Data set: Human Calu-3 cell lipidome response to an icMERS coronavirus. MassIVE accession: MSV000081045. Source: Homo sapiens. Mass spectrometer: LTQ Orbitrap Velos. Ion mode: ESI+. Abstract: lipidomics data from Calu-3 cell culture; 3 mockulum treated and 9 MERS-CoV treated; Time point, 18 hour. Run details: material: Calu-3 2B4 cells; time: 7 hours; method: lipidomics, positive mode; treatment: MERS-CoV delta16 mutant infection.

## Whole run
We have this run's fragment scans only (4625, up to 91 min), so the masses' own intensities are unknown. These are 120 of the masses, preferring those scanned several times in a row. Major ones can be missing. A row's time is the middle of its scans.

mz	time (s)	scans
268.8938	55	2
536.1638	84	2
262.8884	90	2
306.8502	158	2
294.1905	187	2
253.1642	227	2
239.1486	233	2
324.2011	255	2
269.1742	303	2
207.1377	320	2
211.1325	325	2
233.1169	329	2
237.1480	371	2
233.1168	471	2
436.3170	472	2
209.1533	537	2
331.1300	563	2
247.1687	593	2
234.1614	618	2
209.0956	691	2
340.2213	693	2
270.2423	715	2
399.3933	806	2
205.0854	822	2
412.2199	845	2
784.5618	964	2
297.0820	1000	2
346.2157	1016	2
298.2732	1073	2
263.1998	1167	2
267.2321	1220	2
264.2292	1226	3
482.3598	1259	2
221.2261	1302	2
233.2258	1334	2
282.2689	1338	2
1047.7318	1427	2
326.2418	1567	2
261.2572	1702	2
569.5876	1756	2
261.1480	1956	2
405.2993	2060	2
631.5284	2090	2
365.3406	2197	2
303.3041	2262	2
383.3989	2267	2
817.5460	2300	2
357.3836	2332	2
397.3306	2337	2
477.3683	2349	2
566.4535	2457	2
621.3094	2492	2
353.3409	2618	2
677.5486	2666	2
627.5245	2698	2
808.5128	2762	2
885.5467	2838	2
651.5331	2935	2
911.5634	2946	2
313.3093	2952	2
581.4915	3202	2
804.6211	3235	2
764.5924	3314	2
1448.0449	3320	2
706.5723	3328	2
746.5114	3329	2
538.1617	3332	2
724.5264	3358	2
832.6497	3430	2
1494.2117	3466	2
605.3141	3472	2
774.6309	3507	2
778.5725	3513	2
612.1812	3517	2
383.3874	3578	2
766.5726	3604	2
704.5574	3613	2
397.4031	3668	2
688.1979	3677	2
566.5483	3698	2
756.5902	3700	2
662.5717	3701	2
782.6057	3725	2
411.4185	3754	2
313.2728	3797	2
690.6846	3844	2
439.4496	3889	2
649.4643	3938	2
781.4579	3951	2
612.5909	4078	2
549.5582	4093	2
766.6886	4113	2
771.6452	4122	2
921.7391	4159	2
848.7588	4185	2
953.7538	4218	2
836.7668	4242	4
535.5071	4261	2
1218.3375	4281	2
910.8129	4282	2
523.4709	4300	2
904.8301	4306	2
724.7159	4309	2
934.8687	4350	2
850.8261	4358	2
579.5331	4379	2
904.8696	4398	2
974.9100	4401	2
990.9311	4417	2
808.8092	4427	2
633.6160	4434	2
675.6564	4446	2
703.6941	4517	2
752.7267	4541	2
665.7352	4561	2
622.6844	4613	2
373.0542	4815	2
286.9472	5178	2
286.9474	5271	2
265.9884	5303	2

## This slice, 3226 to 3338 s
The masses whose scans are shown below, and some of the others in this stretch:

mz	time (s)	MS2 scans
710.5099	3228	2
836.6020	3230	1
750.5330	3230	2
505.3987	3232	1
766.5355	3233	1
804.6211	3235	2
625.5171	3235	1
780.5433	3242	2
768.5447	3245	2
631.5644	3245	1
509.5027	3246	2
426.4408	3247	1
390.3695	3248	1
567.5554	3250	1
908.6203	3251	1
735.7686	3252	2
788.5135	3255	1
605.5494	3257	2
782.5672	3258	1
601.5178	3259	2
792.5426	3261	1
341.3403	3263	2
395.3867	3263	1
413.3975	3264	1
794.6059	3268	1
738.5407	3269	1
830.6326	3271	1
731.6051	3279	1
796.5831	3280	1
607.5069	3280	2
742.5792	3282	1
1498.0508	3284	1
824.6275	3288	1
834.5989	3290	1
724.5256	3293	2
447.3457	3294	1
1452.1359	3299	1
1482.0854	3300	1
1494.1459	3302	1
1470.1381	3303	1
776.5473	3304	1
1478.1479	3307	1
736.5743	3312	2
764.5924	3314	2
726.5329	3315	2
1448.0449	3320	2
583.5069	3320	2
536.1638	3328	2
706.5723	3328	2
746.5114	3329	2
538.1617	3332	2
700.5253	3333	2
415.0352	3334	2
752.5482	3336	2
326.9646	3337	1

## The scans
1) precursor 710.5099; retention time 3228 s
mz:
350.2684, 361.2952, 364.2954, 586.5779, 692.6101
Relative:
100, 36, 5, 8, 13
Ion formula C40H73NO7P+; adduct and structure open. A better scan would help confirm this.
Peaks:
  350.2684: C21H36NO3+

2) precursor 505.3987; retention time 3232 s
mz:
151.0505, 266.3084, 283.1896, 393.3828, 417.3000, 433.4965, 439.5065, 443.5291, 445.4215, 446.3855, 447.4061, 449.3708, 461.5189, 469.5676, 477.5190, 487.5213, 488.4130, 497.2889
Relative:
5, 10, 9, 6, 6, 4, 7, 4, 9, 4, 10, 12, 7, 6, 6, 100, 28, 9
Ion formula probably C30H53N2O4+. A better scan would help confirm this. Much of the strong signal is not assigned to this ion.

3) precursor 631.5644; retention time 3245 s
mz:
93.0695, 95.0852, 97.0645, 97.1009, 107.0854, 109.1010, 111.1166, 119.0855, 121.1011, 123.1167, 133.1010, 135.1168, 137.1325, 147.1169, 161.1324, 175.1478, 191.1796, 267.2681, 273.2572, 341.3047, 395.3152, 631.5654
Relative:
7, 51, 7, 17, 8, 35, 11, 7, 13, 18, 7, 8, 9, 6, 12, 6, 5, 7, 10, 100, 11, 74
Likely formula C41H76O5 ([M+H-H2O]+, ion C41H75O4+).
Peaks:
  93.0695: C7H9+
  95.0852: C7H11+
  97.0645: C6H9O+
  97.1009: C7H13+
  107.0854: C8H11+
  109.1010: C8H13+
  111.1166: C8H15+
  119.0855: C9H11+
  121.1011: C9H13+
  123.1167: C9H15+
  133.1010: C10H13+
  135.1168: C10H15+
  137.1325: C10H17+
  147.1169: C11H15+
  161.1324: C12H17+
  175.1478: C13H19+
  191.1796: C14H23+
  267.2681: C18H35O+
  273.2572: C20H33+
  341.3047: C21H41O3+
  395.3152: C24H43O4+
  631.5654: C41H75O4+ (precursor)

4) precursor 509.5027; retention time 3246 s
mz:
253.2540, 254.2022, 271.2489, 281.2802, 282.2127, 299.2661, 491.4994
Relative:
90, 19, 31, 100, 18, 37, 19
Ion formula C32H65N2O2+; adduct and structure open. A better scan would help confirm this.

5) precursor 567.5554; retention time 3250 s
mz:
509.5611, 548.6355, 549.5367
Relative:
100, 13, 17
Likely inorganic or metal-containing ion. A better scan would help confirm this.

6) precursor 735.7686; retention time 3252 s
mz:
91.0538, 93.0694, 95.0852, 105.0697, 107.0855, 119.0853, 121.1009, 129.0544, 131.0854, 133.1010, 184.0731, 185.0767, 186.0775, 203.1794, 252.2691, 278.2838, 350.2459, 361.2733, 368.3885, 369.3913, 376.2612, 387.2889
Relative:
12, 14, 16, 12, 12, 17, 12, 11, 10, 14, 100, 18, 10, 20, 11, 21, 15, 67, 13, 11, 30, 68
Small ions: 133.1010 C10H13+, 131.0854 C10H11+, 129.0544 C6H9O3+, 121.1009 C9H13+, 119.0853 C9H11+, 107.0855 C8H11+, 105.0697 C8H9+, 95.0852 C7H11+, 93.0694 C7H9+, 91.0538 C7H7+. No confident formula. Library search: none.

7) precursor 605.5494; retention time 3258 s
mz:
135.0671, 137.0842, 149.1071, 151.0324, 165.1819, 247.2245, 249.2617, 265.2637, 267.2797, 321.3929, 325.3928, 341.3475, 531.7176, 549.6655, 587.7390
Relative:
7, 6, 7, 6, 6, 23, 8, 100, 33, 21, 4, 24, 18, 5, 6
Ion formula C39H73O4+; adduct and structure open. A better scan would help confirm this. Much of the strong signal is not assigned to this ion.

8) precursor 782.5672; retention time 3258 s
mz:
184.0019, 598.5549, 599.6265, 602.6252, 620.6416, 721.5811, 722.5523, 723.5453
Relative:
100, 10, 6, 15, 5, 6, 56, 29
Tentatively the lipid PC 36:4 (C44H80NO8P, [M+H]+). A better scan would help confirm this.
Peaks:
  598.5549: C40H72NO2+
  602.6252: C41H80NO+

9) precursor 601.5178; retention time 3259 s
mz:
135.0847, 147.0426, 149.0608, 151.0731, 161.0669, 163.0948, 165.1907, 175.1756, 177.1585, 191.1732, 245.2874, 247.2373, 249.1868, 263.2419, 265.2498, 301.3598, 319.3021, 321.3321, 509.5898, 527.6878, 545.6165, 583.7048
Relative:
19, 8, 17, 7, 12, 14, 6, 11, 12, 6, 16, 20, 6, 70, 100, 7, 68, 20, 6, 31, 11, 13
Ion formula probably C39H69O4+. Much of the strong signal is not assigned to this ion.

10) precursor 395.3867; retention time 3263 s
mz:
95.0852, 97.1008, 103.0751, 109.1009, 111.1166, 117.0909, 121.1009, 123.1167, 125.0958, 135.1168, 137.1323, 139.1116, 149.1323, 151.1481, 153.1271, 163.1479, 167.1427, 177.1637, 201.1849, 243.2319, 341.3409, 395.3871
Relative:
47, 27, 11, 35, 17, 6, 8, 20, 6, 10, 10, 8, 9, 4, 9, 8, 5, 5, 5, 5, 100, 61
Ion formula probably C26H51O2+.
Peaks:
  95.0852: C7H11+
  97.1008: C7H13+
  103.0751: C5H11O2+
  109.1009: C8H13+
  111.1166: C8H15+
  117.0909: C6H13O2+
  121.1009: C9H13+
  123.1167: C9H15+
  125.0958: C8H13O+
  135.1168: C10H15+
  137.1323: C10H17+
  139.1116: C9H15O+
  149.1323: C11H17+
  151.1481: C11H19+
  153.1271: C10H17O+
  163.1479: C12H19+
  167.1427: C11H19O+
  177.1637: C13H21+
  201.1849: C12H25O2+
  243.2319: C15H31O2+
  341.3409: C22H45O2+ (loss of C4H6)
  395.3871: C26H51O2+ (precursor)

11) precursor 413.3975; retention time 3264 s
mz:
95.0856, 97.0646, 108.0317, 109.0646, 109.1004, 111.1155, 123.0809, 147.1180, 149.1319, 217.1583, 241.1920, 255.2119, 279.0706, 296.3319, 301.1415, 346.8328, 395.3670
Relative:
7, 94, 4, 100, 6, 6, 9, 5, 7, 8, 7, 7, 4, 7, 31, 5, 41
Likely formula C26H52O3 ([M+H]+, ion C26H53O3+).
Peaks:
  95.0856: C7H11+
  97.0646: C6H9O+
  109.0646: C7H9O+
  109.1004: C8H13+
  123.0809: C8H11O+
  149.1319: C11H17+

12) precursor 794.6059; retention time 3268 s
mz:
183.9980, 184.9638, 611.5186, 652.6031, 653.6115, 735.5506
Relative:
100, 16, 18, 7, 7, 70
Ion formula C46H85NO7P+; adduct and structure open. A better scan would help confirm this.

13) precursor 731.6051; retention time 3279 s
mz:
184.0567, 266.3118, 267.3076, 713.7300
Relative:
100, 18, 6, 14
Ion formula C41H84N2O6P+; adduct and structure open. A better scan would help confirm this. Much of the strong signal is not assigned to this ion.

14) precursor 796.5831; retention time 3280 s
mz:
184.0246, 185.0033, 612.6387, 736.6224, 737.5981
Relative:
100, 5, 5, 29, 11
Ion formula probably C45H83NO8P+.
Peaks:
  184.0246: C7H6NO5+

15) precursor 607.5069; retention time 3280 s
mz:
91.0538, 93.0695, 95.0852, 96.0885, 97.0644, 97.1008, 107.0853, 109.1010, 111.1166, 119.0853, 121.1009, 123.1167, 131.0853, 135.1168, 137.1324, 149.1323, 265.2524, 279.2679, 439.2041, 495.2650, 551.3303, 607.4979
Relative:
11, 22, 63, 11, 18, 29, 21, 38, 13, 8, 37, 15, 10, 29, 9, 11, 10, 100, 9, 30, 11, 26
Ion formula probably C41H67O3+.
Peaks:
  91.0538: C7H7+
  93.0695: C7H9+
  95.0852: C7H11+
  97.0644: C6H9O+
  97.1008: C7H13+
  107.0853: C8H11+
  109.1010: C8H13+
  111.1166: C8H15+
  119.0853: C9H11+
  121.1009: C9H13+
  123.1167: C9H15+
  131.0853: C10H11+
  135.1168: C10H15+
  137.1324: C10H17+
  149.1323: C11H17+
  265.2524: C18H33O+
  279.2679: C19H35O+

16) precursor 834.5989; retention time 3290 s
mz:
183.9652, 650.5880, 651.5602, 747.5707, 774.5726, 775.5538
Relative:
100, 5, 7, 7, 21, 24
Ion formula probably C48H85NO8P+. A better scan would help confirm this.

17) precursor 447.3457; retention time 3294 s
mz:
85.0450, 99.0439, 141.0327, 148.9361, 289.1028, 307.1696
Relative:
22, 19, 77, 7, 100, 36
Ion formula probably C28H47O4+. A better scan would help confirm this. Much of the strong signal is not assigned to this ion.

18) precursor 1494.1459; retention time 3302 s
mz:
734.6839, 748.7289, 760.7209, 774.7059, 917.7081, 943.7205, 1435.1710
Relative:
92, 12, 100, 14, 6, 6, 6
Ion formula probably C80H164N2NaO16P2+. This ion alone may not settle the call. Much of the strong signal is not assigned to this ion.

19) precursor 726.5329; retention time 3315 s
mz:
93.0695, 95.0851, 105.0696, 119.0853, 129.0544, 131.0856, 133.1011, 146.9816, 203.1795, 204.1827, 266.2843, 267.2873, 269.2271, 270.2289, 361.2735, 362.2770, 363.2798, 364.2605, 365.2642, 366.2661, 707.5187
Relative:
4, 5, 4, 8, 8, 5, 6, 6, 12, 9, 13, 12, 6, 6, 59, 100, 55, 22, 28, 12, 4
Ion formula probably C41H75NO7P+. The selected precursor is its M+2 isotope peak.

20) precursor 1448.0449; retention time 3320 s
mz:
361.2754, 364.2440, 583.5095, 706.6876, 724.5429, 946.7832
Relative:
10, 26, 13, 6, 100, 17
Ion formula probably C82H149N2O14P2+. This ion alone may not settle the call. Much of the strong signal is not assigned to this ion.

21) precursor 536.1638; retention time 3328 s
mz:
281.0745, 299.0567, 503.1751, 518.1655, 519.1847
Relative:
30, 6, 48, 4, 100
Likely siloxane background ion. A better scan would help confirm this.

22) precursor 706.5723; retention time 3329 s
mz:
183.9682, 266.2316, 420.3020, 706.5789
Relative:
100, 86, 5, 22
Ion formula probably C39H81NO7P+. A better scan would help confirm this. Much of the strong signal is not assigned to this ion.

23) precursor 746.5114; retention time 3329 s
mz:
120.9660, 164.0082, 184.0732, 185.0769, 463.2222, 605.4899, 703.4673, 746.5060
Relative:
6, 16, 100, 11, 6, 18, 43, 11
Ion formula probably C41H74NNaO7P+. A better scan would help confirm this.
Peaks:
  164.0082: C2H8NNaO4P+
  463.2222: C23H37NaO6P+
  703.4673: C39H69NaO7P+ (loss of C2H5N)
  746.5060: C41H74NNaO7P+ (precursor)

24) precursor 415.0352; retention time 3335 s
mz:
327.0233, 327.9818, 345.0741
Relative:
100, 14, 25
Likely inorganic or metal-containing ion. A better scan would help confirm this.

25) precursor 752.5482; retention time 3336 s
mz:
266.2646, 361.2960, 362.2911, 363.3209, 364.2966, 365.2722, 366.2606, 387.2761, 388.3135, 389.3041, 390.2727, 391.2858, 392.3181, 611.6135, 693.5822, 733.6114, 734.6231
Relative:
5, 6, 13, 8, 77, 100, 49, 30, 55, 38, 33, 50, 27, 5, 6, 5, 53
Ion formula probably C43H77NO7P+. The selected precursor is its M+2 isotope peak.

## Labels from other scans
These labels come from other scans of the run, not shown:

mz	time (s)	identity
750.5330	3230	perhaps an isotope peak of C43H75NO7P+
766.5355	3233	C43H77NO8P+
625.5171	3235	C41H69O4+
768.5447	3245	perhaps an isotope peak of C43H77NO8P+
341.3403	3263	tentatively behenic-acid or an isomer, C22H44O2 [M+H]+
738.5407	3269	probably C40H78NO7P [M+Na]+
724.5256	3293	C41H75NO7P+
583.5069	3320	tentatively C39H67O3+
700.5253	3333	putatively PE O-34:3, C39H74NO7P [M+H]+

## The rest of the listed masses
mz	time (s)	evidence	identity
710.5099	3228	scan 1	probably C40H73NO7P+
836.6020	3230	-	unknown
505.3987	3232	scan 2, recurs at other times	tentatively C30H53N2O4+ (the spectrum may be mixed) (perhaps background, or a peak's tail)
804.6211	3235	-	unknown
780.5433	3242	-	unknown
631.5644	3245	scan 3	probably C41H76O5 [M+H-H2O]+
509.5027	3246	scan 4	probably C32H65N2O2+
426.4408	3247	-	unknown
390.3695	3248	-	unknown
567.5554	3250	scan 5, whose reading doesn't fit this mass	unknown
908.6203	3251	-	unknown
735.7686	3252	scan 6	unknown
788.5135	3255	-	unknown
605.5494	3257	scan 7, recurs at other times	probably C39H73O4+ (the spectrum may be mixed) (perhaps background, or a peak's tail)
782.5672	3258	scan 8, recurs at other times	tentatively PC 36:4, C44H80NO8P [M+H]+ (perhaps background, or a peak's tail)
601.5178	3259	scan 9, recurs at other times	tentatively C39H69O4+ (the spectrum may be mixed) (perhaps background, or a peak's tail)
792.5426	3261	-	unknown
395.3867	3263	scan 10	tentatively C26H51O2+
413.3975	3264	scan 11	probably C26H52O3 [M+H]+
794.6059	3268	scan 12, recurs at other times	probably C46H85NO7P+ (perhaps background, or a peak's tail)
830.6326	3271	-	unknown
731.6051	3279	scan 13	probably C41H84N2O6P+ (the spectrum may be mixed)
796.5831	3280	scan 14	tentatively C45H83NO8P+
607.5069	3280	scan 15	tentatively C41H67O3+
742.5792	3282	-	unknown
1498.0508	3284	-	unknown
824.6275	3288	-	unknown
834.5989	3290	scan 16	tentatively C48H85NO8P+
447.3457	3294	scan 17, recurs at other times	tentatively C28H47O4+ (the spectrum may be mixed) (perhaps background, or a peak's tail)
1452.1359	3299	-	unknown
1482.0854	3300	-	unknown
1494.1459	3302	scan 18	tentatively C80H164N2NaO16P2+ (the spectrum may be mixed)
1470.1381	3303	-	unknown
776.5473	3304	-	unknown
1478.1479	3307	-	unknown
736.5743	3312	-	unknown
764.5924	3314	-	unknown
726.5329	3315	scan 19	perhaps an isotope peak of C41H75NO7P+
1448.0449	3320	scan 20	tentatively C82H149N2O14P2+ (the spectrum may be mixed)
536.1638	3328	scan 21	probably a siloxane background ion
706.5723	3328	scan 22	tentatively C39H81NO7P+ (the spectrum may be mixed)
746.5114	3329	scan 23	tentatively C41H74NNaO7P+
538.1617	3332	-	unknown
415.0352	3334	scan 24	probably an inorganic or metal-containing ion
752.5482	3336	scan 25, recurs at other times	perhaps an isotope peak of C43H77NO7P+ (perhaps background, or a peak's tail)
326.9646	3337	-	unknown